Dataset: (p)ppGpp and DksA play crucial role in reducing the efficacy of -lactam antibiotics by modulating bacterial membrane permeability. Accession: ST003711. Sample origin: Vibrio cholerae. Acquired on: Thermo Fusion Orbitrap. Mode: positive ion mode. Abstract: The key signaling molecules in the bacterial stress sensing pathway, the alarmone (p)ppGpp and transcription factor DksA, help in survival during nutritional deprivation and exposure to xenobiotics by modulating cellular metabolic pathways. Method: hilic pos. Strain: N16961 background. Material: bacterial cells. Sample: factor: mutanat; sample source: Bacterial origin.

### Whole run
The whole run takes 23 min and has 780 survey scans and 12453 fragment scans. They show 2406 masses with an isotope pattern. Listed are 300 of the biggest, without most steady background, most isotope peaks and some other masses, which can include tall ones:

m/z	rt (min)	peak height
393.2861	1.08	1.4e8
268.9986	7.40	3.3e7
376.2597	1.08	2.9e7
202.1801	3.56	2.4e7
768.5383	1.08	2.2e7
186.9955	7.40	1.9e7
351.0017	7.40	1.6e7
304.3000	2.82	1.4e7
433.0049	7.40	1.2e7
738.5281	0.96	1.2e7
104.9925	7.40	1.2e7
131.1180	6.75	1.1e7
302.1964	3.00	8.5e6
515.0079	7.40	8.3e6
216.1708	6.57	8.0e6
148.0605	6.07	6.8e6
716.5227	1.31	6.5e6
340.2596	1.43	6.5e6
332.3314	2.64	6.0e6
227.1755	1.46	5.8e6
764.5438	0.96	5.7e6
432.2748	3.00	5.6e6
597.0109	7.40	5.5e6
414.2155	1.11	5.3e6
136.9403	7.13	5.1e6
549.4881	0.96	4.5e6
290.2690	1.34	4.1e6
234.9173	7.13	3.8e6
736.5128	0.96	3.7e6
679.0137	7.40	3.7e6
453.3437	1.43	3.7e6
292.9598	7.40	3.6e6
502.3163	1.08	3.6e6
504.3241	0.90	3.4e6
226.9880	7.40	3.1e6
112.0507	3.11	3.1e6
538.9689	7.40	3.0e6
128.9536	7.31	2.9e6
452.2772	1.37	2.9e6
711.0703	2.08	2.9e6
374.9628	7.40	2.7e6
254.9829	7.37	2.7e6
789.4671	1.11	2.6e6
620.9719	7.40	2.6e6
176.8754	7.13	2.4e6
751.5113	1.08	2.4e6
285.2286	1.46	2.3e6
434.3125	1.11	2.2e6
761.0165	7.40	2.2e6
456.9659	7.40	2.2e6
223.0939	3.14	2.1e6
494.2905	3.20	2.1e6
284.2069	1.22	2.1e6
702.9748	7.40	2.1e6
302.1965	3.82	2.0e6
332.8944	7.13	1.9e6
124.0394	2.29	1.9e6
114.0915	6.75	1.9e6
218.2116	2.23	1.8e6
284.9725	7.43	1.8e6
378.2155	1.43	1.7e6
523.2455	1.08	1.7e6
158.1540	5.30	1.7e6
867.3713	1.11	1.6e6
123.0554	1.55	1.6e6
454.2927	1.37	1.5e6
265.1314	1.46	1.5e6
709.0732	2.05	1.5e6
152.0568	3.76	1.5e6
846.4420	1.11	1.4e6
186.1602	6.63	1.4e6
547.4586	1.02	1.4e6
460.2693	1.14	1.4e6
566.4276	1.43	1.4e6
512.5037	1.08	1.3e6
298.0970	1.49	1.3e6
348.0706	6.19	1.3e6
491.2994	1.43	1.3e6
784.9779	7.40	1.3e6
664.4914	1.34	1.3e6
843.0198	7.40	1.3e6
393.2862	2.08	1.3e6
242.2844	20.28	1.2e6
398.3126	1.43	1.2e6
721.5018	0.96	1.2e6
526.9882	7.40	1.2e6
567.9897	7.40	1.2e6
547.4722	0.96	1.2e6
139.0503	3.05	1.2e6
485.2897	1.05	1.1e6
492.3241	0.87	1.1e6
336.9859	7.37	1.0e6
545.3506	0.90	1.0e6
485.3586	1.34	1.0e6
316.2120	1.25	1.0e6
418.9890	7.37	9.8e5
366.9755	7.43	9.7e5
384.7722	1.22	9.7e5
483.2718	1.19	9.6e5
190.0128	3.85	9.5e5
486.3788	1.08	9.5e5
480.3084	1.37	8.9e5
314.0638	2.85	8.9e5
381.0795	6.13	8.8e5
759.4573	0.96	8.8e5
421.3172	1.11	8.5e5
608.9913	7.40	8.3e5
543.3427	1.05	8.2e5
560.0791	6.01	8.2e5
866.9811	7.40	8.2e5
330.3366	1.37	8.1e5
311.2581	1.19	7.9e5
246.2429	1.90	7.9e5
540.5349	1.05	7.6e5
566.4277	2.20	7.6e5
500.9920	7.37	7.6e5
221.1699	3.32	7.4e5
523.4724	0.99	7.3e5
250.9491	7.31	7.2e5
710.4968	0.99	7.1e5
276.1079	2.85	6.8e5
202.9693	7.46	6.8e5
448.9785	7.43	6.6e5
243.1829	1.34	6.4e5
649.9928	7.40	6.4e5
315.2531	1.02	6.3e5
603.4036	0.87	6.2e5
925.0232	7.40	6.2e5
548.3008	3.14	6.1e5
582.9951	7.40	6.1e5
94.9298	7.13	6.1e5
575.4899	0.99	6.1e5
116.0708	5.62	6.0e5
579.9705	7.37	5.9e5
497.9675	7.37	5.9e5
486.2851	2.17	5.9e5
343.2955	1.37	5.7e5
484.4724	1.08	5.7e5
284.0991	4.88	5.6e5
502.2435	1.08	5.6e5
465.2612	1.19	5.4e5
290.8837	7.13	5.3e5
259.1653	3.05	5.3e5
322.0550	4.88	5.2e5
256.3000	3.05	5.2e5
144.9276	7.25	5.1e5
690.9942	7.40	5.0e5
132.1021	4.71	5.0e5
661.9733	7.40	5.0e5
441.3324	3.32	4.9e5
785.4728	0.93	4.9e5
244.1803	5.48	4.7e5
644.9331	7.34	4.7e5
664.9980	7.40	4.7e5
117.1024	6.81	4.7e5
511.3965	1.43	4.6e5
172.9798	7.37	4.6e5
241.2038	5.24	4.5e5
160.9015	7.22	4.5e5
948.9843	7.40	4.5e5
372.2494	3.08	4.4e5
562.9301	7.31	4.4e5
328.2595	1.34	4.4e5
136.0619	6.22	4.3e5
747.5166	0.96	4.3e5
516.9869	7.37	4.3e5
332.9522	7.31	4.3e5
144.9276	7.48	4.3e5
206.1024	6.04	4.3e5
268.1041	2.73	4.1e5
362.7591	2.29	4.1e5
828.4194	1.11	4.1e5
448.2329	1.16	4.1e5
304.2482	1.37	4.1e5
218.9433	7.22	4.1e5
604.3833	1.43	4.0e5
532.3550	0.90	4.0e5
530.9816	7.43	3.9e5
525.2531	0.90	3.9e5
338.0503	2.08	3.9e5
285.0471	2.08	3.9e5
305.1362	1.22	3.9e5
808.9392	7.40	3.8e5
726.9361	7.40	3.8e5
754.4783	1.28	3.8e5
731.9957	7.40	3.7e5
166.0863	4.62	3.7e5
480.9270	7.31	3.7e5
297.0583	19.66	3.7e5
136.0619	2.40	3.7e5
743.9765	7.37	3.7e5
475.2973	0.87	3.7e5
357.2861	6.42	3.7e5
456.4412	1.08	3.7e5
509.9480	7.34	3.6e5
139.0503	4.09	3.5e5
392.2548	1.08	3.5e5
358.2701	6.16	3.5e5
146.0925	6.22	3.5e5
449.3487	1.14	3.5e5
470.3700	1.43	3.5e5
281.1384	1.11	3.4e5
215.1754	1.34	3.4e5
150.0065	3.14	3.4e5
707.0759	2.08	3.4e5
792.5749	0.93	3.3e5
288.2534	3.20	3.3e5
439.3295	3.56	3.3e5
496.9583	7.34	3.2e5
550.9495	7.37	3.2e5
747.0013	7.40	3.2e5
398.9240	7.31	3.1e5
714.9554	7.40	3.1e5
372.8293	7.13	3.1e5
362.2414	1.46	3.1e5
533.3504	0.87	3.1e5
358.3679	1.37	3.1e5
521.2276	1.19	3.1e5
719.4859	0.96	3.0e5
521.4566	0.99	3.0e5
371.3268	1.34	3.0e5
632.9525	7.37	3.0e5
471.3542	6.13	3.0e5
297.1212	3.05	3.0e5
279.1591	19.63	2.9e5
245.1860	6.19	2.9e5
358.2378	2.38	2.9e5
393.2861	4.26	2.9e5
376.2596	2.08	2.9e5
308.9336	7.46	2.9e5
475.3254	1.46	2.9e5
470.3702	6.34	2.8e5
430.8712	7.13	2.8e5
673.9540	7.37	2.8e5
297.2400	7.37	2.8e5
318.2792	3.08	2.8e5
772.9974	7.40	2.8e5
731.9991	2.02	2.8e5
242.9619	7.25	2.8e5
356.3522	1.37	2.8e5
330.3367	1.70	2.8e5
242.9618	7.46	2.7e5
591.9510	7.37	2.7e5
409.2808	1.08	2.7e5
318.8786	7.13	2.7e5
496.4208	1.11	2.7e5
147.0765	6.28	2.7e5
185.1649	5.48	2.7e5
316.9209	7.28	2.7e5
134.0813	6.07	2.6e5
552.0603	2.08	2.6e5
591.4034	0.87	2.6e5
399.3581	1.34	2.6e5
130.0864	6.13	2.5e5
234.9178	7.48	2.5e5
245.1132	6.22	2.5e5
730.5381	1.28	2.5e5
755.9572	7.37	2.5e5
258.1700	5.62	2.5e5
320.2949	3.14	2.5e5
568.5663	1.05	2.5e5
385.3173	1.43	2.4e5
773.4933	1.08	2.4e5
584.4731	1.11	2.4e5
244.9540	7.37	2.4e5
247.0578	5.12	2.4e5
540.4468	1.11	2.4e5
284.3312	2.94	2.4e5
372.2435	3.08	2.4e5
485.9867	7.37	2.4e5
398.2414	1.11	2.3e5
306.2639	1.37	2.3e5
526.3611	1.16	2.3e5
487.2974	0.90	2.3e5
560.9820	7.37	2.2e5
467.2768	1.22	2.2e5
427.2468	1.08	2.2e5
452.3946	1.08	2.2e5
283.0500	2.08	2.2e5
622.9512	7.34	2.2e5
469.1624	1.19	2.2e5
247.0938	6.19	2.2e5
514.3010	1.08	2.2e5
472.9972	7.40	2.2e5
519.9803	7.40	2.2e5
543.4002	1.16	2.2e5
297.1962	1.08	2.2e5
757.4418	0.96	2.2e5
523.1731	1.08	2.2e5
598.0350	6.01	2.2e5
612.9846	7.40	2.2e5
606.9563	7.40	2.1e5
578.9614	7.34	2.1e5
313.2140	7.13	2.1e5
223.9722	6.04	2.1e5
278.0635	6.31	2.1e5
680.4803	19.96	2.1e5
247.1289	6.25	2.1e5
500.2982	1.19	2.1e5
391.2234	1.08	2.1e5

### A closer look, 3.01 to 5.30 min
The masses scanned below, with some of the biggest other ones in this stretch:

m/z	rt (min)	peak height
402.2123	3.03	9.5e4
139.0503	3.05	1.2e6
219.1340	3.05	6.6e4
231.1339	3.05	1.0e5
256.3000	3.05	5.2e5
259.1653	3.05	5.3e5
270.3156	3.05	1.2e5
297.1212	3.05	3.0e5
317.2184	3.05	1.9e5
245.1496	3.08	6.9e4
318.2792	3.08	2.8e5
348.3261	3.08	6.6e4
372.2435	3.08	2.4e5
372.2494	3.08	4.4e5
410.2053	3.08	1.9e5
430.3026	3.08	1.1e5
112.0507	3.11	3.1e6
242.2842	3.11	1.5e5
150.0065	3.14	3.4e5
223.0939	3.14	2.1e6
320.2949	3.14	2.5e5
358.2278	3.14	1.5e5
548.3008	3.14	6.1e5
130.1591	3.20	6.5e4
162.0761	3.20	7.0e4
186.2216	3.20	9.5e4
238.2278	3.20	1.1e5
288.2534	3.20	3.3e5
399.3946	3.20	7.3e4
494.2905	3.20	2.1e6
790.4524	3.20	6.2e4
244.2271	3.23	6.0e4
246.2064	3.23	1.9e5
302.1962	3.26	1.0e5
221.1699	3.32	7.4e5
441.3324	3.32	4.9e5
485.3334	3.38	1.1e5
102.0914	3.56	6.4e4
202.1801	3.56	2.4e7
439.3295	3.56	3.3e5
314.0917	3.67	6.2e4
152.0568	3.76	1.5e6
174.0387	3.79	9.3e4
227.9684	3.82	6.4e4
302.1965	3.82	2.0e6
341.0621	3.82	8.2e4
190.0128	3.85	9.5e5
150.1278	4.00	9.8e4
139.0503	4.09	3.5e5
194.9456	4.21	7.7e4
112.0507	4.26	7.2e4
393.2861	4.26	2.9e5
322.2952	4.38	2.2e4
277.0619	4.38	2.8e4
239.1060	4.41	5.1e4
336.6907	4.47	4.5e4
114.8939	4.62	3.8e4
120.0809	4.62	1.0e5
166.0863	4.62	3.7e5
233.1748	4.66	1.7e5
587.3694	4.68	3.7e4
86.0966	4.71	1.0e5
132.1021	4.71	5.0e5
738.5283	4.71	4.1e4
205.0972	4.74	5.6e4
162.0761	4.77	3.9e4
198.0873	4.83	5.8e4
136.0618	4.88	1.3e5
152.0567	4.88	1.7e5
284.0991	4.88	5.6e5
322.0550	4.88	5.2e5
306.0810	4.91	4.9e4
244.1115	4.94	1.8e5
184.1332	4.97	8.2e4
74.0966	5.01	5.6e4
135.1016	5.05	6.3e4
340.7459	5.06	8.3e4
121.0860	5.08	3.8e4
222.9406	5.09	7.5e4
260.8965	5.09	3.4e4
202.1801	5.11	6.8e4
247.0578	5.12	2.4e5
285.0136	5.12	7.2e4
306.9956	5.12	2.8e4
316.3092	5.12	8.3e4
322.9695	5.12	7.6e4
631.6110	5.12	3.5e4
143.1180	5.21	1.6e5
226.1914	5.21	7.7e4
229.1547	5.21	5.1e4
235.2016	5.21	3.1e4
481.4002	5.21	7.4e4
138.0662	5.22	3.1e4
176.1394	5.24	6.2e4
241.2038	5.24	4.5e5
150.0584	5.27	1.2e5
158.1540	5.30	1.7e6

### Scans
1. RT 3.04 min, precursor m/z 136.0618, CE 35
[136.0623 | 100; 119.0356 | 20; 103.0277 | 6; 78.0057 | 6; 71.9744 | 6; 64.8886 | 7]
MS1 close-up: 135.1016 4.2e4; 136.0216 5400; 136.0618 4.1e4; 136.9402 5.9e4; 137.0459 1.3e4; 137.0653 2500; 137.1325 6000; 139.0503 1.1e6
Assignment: Composition C5H6N5+; not identified further.

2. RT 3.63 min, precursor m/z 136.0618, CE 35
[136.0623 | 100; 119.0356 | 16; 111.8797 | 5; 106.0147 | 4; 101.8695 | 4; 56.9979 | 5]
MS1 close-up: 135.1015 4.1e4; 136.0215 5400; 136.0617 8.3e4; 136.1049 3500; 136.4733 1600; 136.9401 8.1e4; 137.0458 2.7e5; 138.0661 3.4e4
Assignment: Composition C5H6N5+; not identified further. (p = 1.00).
Peak formulas, by exact mass:
136.0623 C5H6N5+ precursor
119.0356 C5H3N4+

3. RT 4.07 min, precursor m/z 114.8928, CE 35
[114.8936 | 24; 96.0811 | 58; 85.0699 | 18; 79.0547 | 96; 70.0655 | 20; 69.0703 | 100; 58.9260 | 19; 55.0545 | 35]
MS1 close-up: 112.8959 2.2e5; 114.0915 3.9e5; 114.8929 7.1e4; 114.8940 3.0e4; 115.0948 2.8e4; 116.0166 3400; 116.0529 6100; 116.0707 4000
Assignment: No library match. No formula scored well.

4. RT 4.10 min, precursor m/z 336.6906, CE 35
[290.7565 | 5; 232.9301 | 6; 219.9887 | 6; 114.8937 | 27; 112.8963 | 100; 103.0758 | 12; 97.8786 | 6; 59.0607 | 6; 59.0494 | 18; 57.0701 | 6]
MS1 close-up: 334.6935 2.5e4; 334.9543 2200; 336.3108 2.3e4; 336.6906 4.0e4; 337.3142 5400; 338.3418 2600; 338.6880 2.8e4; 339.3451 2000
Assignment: Likely inorganic or metal-containing ion. (p = 0.80)

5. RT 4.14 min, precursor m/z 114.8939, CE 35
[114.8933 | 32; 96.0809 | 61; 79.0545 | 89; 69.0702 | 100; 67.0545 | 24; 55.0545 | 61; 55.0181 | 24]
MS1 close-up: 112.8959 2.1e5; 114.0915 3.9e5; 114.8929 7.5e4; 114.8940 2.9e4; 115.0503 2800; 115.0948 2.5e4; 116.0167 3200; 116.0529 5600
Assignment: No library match. No formula scored well.

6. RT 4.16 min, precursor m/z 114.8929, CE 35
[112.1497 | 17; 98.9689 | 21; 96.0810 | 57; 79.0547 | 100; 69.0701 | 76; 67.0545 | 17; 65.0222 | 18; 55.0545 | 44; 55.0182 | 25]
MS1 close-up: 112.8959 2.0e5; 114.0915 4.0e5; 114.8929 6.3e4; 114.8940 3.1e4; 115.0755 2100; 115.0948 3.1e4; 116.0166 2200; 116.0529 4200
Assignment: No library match. No formula scored well. The spectrum may be mixed.

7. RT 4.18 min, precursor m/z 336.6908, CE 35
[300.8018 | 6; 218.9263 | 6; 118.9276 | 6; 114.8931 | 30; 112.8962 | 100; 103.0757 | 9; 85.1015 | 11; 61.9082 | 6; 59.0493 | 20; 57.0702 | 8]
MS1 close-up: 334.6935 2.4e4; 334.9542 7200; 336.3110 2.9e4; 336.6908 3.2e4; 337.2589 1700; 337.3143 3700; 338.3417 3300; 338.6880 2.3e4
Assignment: Likely inorganic or metal-containing ion. (p = 0.80) The spectrum may be mixed.

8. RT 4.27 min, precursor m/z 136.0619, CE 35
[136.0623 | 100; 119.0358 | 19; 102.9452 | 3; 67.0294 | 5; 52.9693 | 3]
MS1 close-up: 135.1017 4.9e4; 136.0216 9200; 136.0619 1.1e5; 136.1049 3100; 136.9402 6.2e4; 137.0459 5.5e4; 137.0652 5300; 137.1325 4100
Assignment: Composition C5H6N5+; not identified further. (p = 1.00). Likely class: Imidazopyrimidines.
Peak formulas, by exact mass:
136.0623 C5H6N5+ precursor
119.0358 C5H3N4+
67.0294 C3H3N2+

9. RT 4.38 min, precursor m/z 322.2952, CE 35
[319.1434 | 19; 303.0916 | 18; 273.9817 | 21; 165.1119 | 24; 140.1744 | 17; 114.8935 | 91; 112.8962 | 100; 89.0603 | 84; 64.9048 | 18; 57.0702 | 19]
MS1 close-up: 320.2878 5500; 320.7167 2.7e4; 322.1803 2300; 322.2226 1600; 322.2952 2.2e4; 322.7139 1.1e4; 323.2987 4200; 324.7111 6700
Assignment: Tentative composition C17H40NO4+. Some main peaks are unassigned, so the spectrum may be mixed.

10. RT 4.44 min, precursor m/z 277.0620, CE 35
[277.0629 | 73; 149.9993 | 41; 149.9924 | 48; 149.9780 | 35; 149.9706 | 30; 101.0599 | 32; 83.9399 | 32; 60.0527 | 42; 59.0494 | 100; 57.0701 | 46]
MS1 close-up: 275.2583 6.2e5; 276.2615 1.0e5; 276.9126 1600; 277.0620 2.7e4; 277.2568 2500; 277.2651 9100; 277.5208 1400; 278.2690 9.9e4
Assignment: [M+K]+ of C8H18N2O4S; best candidate, uncertain: 4-(2-Hydroxyethyl)-1-piperazineethanesulfonic acid, O=S(=O)(O)CCN1CCN(CCO)CC1. This ion alone may not settle the call. (p = 0.51).
Peak formulas, by exact mass:
277.0629 C8H18KN2O4S+ precursor
149.9780 C5H5KNS+
101.0599 C5H9O2+
59.0494 C3H7O+
57.0701 C4H9+

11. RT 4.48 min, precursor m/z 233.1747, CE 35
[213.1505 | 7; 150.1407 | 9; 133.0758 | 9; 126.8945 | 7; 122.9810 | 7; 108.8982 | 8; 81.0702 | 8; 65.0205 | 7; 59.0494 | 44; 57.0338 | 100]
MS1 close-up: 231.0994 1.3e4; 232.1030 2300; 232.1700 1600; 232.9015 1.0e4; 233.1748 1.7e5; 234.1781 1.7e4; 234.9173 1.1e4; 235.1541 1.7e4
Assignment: Composition C12H25O4+; not identified further. (p = 0.98).
Structure candidates, most likely first:
C=CCOCC(C)OCC(C)OCC(C)O as [M+H]+ (5%)
Tetrapropylene glycol, CC(O)COC(C)COC(C)COC(C)CO as [M+H-H2O]+ (5%)
something else (90%)
Peak formulas, by exact mass:
81.0702 C6H9+
59.0494 C3H7O+
57.0338 C3H5O+

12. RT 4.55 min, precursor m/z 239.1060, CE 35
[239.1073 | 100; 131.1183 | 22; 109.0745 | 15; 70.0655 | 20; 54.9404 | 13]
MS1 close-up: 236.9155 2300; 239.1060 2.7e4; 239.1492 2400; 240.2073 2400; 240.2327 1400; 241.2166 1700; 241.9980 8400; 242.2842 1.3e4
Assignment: Comes out with scan 10, and the two masses fit one molecule, C8H18N2O4S, as [M+K]+ there and [M+H]+ here. 4-(2-Hydroxyethyl)-1-piperazineethanesulfonic acid, O=S(=O)(O)CCN1CCN(CCO)CC1; C8H18N2O4S, [M+H]+. No standard was run. (p = 0.96).
Structure candidates for C8H18N2O4S [M+H]+, most likely first:
4-(2-Hydroxyethyl)-1-piperazineethanesulfonic acid, O=S(=O)(O)CCN1CCN(CCO)CC1 (96%)
something else (4%)
Peak formulas, by exact mass:
239.1073 C8H19N2O4S+ precursor
131.1183 C6H15N2O+
70.0655 C4H8N+

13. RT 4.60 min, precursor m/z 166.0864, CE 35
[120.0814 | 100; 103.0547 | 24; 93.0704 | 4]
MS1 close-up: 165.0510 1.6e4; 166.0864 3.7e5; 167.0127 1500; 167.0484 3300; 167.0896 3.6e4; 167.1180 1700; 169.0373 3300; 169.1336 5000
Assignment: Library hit: Phenylalanine; C9H11NO2; [M+H]+; NC(Cc1ccccc1)C(=O)O.
Peak formulas, by exact mass:
120.0814 C8H10N+
103.0547 C8H7+
93.0704 C7H9+

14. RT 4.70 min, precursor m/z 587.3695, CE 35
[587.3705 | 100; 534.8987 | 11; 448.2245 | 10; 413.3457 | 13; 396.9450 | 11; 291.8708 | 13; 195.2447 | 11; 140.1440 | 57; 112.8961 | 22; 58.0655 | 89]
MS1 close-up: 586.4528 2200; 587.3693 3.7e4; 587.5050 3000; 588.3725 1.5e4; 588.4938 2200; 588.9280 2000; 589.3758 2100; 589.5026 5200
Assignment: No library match. No formula scored well.

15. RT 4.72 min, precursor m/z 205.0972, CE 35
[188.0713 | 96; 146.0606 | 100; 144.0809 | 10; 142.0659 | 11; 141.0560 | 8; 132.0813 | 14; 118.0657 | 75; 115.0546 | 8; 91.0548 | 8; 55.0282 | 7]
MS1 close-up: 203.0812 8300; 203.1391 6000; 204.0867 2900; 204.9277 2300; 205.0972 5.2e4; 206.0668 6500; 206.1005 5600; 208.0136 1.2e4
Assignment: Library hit: Tryptophan; C11H12N2O2; [M+H]+; NC(Cc1c[nH]c2ccccc12)C(=O)O.
Peak formulas, by exact mass:
188.0713 C11H10NO2+
146.0606 C9H8NO+
144.0809 C10H10N+
142.0659 C10H8N+
132.0813 C9H10N+
118.0657 C8H8N+
115.0546 C9H7+
91.0548 C7H7+

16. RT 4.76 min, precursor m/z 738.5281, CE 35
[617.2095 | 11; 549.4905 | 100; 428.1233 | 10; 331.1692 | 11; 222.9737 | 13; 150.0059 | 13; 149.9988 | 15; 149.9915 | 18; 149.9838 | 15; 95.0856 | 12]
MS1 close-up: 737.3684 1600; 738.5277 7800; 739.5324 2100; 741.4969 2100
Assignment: Lipid: PG 32:1 (C38H73O10P, [M+NH4]+). Sum composition; the individual chains are not resolved.
Peak formulas, by exact mass:
549.4905 C35H65O4+
331.1692 C16H28O5P+
95.0856 C7H11+

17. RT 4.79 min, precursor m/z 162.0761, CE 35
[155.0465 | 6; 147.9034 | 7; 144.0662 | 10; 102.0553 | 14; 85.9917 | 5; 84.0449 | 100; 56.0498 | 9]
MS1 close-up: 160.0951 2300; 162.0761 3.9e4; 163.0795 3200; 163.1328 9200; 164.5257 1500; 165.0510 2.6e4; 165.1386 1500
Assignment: Composition C6H12NO4+; not identified further. (p = 1.00).
Peak formulas, by exact mass:
144.0662 C6H10NO3+
102.0553 C4H8NO2+
84.0449 C4H6NO+
56.0498 C3H6N+

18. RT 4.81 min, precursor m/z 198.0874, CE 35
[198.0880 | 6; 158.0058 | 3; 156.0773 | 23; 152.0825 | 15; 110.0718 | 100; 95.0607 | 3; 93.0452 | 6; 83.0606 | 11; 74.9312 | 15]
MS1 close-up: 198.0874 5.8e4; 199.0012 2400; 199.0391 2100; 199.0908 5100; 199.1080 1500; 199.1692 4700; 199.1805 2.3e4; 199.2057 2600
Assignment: C8H11N3O3, seen as [M+H]+. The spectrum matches N-Acetylhistidine, CC(=O)NC(Cc1c[nH]cn1)C(=O)O (MSI level 2).
Peak formulas, by exact mass:
198.0880 C8H12N3O3+ precursor
156.0773 C6H10N3O2+
152.0825 C7H10N3O+
110.0718 C5H8N3+ histidine immonium
95.0607 C5H7N2+
93.0452 C5H5N2+
83.0606 C4H7N2+

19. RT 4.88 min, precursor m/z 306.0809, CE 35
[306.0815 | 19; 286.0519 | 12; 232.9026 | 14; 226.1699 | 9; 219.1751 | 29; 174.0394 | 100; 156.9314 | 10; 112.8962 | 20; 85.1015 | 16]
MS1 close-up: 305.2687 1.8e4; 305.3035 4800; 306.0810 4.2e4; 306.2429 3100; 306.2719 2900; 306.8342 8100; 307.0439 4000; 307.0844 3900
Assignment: C10H13N5NaO5+; most likely C10H13N5O5 as [M+Na]+. No structure assigned. (p = 0.94).
Structure candidates for C10H13N5O5 [M+Na]+, most likely first:
Guanosine, Nc1nc2c(ncn2C2OC(CO)C(O)C2O)c(=O)[nH]1 (23%)
Crotonoside, Nc1nc(O)nc2c1ncn2C1OC(CO)C(O)C1O (4%)
9-pentofuranosyl-9H-purin-6-amine 1-oxide, N=c1c2ncn(C3OC(CO)C(O)C3O)c2ncn1O (4%)
something else (69%)
Peak formulas, by exact mass:
306.0815 C10H13N5NaO5+ precursor
174.0394 C5H5N5NaO+

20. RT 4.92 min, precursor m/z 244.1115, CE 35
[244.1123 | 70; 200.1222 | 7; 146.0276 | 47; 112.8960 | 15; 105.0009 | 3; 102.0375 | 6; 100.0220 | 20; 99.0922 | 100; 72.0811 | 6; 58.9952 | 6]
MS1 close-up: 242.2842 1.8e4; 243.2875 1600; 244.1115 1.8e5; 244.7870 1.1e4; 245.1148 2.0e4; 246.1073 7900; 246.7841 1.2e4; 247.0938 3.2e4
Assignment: Tentative composition C10H18N3O2S+. (p = 0.81).
Peak formulas, by exact mass:
244.1123 C10H18N3O2S+ precursor
200.1222 C9H18N3S+
146.0276 C5H8NO2S+
102.0375 C4H8NS+
100.0220 C4H6NS+
99.0922 C5H11N2+
72.0811 C4H10N+
58.9952 C2H3S+

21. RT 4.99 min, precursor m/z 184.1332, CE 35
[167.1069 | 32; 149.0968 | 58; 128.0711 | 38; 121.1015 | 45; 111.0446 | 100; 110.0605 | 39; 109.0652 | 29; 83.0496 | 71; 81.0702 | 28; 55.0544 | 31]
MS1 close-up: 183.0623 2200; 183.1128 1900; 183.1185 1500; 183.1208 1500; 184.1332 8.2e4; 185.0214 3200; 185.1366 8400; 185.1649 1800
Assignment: Composition C10H18NO2+; not identified further. (p = 0.97).
Peak formulas, by exact mass:
167.1069 C10H15O2+
149.0968 C10H13O+
128.0711 C6H10NO2+
121.1015 C9H13+
111.0446 C6H7O2+
110.0605 C6H8NO+
109.0652 C7H9O+
83.0496 C5H7O+
81.0702 C6H9+
55.0544 C4H7+

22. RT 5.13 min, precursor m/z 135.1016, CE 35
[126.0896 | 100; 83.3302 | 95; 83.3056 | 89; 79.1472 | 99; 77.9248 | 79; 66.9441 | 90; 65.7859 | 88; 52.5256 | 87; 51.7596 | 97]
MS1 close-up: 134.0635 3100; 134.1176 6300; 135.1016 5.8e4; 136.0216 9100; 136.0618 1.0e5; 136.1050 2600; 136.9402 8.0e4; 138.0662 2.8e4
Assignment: Tentative composition C6H15O3+. Some main peaks are unassigned, so the spectrum may be mixed.

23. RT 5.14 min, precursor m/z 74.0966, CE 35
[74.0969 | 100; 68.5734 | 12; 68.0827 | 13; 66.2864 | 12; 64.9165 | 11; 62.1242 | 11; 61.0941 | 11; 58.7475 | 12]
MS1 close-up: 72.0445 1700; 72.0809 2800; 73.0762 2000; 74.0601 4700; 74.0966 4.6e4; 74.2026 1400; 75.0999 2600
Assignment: Tentative composition C4H12N+.

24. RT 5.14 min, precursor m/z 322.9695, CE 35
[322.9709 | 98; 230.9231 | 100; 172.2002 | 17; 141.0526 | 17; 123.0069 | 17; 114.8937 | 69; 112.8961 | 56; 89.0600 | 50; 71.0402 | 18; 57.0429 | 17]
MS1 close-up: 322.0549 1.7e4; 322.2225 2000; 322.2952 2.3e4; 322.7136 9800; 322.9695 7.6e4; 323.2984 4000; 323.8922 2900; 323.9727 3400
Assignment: Likely inorganic or metal-containing ion. (p = 0.80)

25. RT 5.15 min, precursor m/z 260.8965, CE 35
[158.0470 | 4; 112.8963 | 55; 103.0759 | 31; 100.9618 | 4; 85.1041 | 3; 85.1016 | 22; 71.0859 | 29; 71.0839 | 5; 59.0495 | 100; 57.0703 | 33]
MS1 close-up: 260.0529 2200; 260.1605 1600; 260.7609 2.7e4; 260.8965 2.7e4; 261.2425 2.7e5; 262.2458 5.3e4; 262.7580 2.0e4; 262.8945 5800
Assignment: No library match. No formula scored well. The spectrum may be mixed.

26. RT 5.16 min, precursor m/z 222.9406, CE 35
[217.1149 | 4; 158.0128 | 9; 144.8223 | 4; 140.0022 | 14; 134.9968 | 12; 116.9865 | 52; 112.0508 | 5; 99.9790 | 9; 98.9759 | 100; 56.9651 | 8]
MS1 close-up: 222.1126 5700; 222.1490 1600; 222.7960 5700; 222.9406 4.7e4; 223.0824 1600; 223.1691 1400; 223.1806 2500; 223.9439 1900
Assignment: Likely inorganic or metal-containing ion. (p = 0.80)

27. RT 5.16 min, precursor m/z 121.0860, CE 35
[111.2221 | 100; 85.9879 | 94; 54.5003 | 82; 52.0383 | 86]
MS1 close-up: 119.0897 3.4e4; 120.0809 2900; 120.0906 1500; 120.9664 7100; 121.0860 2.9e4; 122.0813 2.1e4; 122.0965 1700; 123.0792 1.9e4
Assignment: Tentative composition C5H13O3+. A better scan would help confirm this. Some main peaks are unassigned, so the spectrum may be mixed.

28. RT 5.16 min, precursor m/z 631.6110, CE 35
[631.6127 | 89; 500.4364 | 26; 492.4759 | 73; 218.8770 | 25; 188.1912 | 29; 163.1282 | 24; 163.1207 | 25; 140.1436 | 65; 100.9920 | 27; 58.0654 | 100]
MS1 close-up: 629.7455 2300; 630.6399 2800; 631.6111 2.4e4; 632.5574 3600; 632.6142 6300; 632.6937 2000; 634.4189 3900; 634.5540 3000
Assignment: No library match. No formula scored well.

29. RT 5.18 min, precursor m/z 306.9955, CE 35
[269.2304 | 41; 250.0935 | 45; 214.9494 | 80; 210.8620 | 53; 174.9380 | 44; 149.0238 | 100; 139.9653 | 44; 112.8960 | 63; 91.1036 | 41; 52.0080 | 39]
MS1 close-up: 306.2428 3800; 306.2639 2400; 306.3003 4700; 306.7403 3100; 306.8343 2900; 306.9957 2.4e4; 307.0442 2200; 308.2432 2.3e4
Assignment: Likely inorganic or metal-containing ion. A better scan would help confirm this. (p = 0.78)

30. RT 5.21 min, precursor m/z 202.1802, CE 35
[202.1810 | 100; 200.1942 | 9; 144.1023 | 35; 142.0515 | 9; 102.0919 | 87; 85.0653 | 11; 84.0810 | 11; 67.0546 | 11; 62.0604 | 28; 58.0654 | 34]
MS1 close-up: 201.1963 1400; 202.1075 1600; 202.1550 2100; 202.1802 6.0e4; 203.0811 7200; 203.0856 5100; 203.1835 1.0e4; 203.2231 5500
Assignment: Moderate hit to 4-Hydroxy-1-(2-hydroxyethyl)-2,2,6,6-tetramethylpiperidine, CC1(C)CC(O)CC(C)(C)N1CCO; C11H23NO2 as [M+H]+. The formula is firmer than the structure.
Peak formulas, by exact mass:
202.1810 C11H24NO2+ precursor
102.0919 C5H12NO+
85.0653 C5H9O+
84.0810 C5H10N+
67.0546 C5H7+
62.0604 C2H8NO+
58.0654 C3H8N+

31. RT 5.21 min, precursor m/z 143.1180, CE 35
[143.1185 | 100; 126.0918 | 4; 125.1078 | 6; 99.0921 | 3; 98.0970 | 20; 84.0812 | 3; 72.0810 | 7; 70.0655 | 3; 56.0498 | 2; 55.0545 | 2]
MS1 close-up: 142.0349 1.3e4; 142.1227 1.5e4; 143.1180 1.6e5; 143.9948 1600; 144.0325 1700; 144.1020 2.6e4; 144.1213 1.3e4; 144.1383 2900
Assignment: C7H15N2O+; most likely C7H14N2O as [M+H]+. No structure assigned. (p = 0.89).
Peak formulas, by exact mass:
143.1185 C7H15N2O+ precursor
126.0918 C7H12NO+
125.1078 C7H13N2+
99.0921 C5H11N2+
98.0970 C6H12N+
84.0812 C5H10N+
72.0810 C4H10N+
70.0655 C4H8N+
56.0498 C3H6N+
55.0545 C4H7+

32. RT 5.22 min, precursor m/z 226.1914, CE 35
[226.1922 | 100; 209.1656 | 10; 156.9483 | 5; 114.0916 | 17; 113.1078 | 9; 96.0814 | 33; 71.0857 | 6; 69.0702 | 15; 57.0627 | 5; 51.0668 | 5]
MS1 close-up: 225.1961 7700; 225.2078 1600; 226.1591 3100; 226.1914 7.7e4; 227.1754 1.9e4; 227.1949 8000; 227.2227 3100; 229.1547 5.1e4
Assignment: C12H24N3O+; most likely C12H23N3O as [M+H]+. No structure assigned. (p = 0.72).
Peak formulas, by exact mass:
226.1922 C12H24N3O+ precursor
209.1656 C12H21N2O+
114.0916 C6H12NO+
113.1078 C6H13N2+
96.0814 C6H10N+
71.0857 C5H11+
69.0702 C5H9+

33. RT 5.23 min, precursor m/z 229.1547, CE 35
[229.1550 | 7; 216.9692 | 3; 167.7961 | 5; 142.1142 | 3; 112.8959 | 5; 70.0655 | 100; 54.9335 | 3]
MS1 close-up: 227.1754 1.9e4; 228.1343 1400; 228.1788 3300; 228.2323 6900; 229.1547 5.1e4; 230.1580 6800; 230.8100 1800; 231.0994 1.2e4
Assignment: Tentative composition C11H21N2O3+. (p = 0.52).
Structure candidates for C11H20N2O3 [M+H]+, most likely first:
Pro-ile, CCC(C)C(NC(=O)C1CCCN1)C(=O)O (18%)
something else (82%)
Peak formulas, by exact mass:
229.1550 C11H21N2O3+ precursor
70.0655 C4H8N+

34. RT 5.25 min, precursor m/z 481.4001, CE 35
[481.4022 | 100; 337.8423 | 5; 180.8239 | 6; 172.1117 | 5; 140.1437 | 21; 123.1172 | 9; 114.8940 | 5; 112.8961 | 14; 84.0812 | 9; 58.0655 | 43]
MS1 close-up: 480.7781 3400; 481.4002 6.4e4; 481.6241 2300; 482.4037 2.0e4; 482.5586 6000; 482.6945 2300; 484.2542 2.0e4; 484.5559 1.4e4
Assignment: C28H53N2O4+; most likely C28H52N2O4 as [M+H]+. No structure assigned. (p = 0.94).
Structure candidates for C28H52N2O4 [M+H]+, most likely first:
Bis(2,2,6,6-tetramethyl-4-piperidyl)sebacate, CC1(C)CC(OC(=O)CCCCCCCCC(=O)OC2CC(C)(C)NC(C)(C)C2)CC(C)(C)N1 (21%)
CC1(C)CC(OC(=O)C(CCCCCCCC(=O)O)C2CC(C)(C)NC(C)(C)C2)CC(C)(C)N1 (5%)
something else (74%)
Peak formulas, by exact mass:
481.4022 C28H53N2O4+ precursor
140.1437 C9H18N+
123.1172 C9H15+
84.0812 C5H10N+
58.0655 C3H8N+

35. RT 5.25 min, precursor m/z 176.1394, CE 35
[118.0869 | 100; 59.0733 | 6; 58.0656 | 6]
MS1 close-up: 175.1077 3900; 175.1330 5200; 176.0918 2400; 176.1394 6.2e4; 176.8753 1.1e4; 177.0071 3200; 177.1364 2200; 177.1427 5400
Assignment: Tentative composition C7H18N3O2+. (p = 0.84).
Peak formulas, by exact mass:
118.0869 C5H12NO2+
58.0656 C3H8N+

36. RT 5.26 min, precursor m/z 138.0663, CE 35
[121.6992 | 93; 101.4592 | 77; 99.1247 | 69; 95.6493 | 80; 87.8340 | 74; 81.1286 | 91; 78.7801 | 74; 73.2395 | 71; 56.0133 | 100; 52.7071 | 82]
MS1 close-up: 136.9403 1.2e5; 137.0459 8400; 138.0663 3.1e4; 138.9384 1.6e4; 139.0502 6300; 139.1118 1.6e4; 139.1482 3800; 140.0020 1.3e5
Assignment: Composition C6H8N3O+; not identified further. A better scan would help confirm this. Some main peaks are unassigned, so the spectrum may be mixed.

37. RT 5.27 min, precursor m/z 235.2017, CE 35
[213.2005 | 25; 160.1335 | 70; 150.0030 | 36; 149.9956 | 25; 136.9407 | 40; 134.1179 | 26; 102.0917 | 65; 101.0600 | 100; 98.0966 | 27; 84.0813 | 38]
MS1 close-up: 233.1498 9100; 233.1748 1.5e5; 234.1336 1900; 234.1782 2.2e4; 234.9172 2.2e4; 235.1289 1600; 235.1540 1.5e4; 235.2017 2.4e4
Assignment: C11H27N2O3+; most likely C11H26N2O3 as [M+H]+. No structure assigned. (p = 0.72) The spectrum may be mixed.
Structure candidates for C11H26N2O3 [M+H]+, most likely first:
1-[2-[bis(2-hydroxypropyl)amino]ethylamino]propan-2-ol, CC(O)CNCCN(CC(C)O)CC(C)O (37%)
something else (63%)
Peak formulas, by exact mass:
160.1335 C8H18NO2+
134.1179 C6H16NO2+
102.0917 C5H12NO+
101.0600 C5H9O2+
98.0966 C6H12N+
84.0813 C5H10N+

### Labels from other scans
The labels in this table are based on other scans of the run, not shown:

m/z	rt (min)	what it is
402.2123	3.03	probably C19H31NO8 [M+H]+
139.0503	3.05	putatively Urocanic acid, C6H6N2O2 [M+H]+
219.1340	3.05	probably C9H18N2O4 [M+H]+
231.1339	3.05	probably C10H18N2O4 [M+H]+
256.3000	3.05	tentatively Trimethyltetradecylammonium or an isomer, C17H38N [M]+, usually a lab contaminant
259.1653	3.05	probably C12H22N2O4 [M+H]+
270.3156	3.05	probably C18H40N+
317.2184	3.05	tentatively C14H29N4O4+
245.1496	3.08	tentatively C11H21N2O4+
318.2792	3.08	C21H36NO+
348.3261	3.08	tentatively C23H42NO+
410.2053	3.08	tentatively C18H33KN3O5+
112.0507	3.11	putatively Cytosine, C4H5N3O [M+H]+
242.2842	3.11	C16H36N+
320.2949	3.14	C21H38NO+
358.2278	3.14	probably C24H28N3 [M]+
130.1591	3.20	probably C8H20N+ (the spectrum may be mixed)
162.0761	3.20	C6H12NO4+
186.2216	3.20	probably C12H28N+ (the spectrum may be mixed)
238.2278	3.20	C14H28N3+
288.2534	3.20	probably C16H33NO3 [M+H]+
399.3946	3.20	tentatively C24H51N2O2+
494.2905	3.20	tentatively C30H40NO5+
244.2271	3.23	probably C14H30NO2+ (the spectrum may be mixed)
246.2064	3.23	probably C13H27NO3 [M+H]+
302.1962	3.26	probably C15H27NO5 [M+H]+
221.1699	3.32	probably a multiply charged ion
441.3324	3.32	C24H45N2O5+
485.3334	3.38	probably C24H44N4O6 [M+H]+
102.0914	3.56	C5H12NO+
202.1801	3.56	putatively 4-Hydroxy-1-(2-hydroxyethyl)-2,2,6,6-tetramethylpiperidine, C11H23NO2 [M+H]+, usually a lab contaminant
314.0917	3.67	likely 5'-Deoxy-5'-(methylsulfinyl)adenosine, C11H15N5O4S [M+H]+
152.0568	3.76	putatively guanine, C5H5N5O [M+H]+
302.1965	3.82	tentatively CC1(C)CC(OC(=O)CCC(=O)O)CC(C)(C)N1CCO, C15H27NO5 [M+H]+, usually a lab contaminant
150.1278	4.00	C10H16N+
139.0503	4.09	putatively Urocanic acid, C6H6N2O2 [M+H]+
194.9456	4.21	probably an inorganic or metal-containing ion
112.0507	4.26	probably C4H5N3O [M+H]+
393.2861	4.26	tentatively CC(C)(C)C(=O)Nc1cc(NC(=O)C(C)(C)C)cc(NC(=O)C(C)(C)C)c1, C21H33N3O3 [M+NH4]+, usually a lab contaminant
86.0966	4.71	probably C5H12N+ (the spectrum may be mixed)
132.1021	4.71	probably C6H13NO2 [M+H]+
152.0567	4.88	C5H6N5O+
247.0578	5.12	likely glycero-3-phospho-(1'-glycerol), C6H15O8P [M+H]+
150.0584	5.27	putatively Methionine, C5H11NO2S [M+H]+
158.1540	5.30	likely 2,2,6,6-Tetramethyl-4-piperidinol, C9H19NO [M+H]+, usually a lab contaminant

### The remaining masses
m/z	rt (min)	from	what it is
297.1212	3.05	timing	probably [M+K]+ of the molecule that gives 259.1653 (C12H22N2O4)
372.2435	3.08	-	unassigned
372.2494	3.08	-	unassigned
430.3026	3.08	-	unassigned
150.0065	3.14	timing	probably [M+K]+ of the molecule that gives 112.0507 (putatively Cytosine)
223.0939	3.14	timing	probably [2M+H]+ of the molecule that gives 112.0507 (putatively Cytosine)
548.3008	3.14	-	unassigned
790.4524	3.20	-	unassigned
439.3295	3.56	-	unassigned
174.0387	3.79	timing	probably [M+Na]+ of the molecule that gives 152.0568 (putatively guanine)
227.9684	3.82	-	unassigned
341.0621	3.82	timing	probably [2M+K]+ of the molecule that gives 152.0568 (putatively guanine)
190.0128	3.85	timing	probably [M+K]+ of the molecule that gives 152.0568 (putatively guanine)
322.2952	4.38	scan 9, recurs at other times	tentatively C17H40NO4+ (the spectrum may be mixed) (perhaps background, or a peak's tail)
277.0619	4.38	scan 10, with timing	probably [M+K]+ of the molecule that gives 239.1060 (C8H18N2O4S), usually a lab contaminant
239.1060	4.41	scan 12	4-(2-Hydroxyethyl)-1-piperazineethanesulfonic acid, C8H18N2O4S [M+H]+, usually a lab contaminant
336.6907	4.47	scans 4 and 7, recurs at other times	probably an inorganic or metal-containing ion (perhaps background, or a peak's tail)
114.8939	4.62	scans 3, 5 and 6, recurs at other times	unassigned (perhaps background, or a peak's tail)
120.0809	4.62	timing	probably an in-source fragment of the molecule that gives 166.0863 (putatively Phenylalanine)
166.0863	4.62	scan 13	putatively Phenylalanine, C9H11NO2 [M+H]+
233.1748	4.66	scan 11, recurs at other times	C12H25O4+ (perhaps background, or a peak's tail)
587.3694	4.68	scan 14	unassigned
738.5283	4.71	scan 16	PG 32:1 or its isomer BMP, C38H73O10P [M+NH4]+
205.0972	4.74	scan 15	putatively Tryptophan, C11H12N2O2 [M+H]+
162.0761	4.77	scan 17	C6H12NO4+
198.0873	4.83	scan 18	putatively N-Acetylhistidine, C8H11N3O3 [M+H]+
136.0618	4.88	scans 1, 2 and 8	probably C5H6N5+
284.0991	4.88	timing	probably [M+H]+ of the molecule that gives 306.0810 (C10H13N5O5)
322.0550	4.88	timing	probably [M+K]+ of the molecule that gives 306.0810 (C10H13N5O5)
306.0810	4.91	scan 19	probably C10H13N5O5 [M+Na]+
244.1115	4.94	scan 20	tentatively C10H18N3O2S+
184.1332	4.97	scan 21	C10H18NO2+
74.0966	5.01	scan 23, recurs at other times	tentatively C4H12N+ (perhaps background, or a peak's tail)
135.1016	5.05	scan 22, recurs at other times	tentatively C6H15O3+ (the spectrum may be mixed) (perhaps background, or a peak's tail)
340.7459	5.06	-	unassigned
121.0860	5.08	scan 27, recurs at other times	tentatively C5H13O3+ (the spectrum may be mixed) (perhaps background, or a peak's tail)
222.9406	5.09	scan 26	probably an inorganic or metal-containing ion
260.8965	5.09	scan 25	unassigned
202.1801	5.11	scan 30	tentatively 4-Hydroxy-1-(2-hydroxyethyl)-2,2,6,6-tetramethylpiperidine or an isomer, C11H23NO2 [M+H]+, usually a lab contaminant
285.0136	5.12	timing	probably [M+K]+ of the molecule that gives 247.0578 (likely glycero-3-phospho-(1'-glycerol))
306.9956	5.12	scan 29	probably an inorganic or metal-containing ion
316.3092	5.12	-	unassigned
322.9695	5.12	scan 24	probably an inorganic or metal-containing ion
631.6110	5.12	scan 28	unassigned
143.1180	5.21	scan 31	probably C7H14N2O [M+H]+
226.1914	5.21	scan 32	probably C12H23N3O [M+H]+
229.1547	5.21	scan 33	tentatively C11H21N2O3+
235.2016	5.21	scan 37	probably C11H26N2O3 [M+H]+ (the spectrum may be mixed)
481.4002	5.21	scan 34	probably C28H52N2O4 [M+H]+
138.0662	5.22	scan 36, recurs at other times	probably C6H8N3O+ (the spectrum may be mixed) (perhaps background, or a peak's tail)
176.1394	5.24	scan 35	tentatively C7H18N3O2+
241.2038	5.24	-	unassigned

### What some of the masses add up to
- At 3.05 min, 2 masses probably come from one molecule, C12H22N2O4: 259.1653 [M+H]+ and 297.1212 [M+K]+.
- At 3.11 min, 3 masses probably come from one molecule, putatively Cytosine (C4H5N3O): 112.0507 [M+H]+, 150.0065 [M+K]+ and 223.0939 [2M+H]+.
- At 3.76 min, 4 masses probably come from one molecule, putatively guanine (C5H5N5O): 152.0568 [M+H]+, 174.0387 [M+Na]+, 190.0128 [M+K]+ and 341.0621 [2M+K]+.
- At 4.41 min, 2 masses probably come from one molecule, 4-(2-Hydroxyethyl)-1-piperazineethanesulfonic acid (C8H18N2O4S), usually a lab contaminant: 239.1060 [M+H]+ and 277.0619 [M+K]+.
- At 4.62 min, 2 masses probably come from one molecule, putatively Phenylalanine (C9H11NO2): 166.0863 [M+H]+ and 120.0809 fragment.
- At 4.91 min, 3 masses probably come from one molecule, C10H13N5O5: 306.0810 [M+Na]+, 284.0991 [M+H]+ and 322.0550 [M+K]+.
- At 5.12 min, 2 masses probably come from one molecule, likely glycero-3-phospho-(1'-glycerol) (C6H15O8P): 247.0578 [M+H]+ and 285.0136 [M+K]+.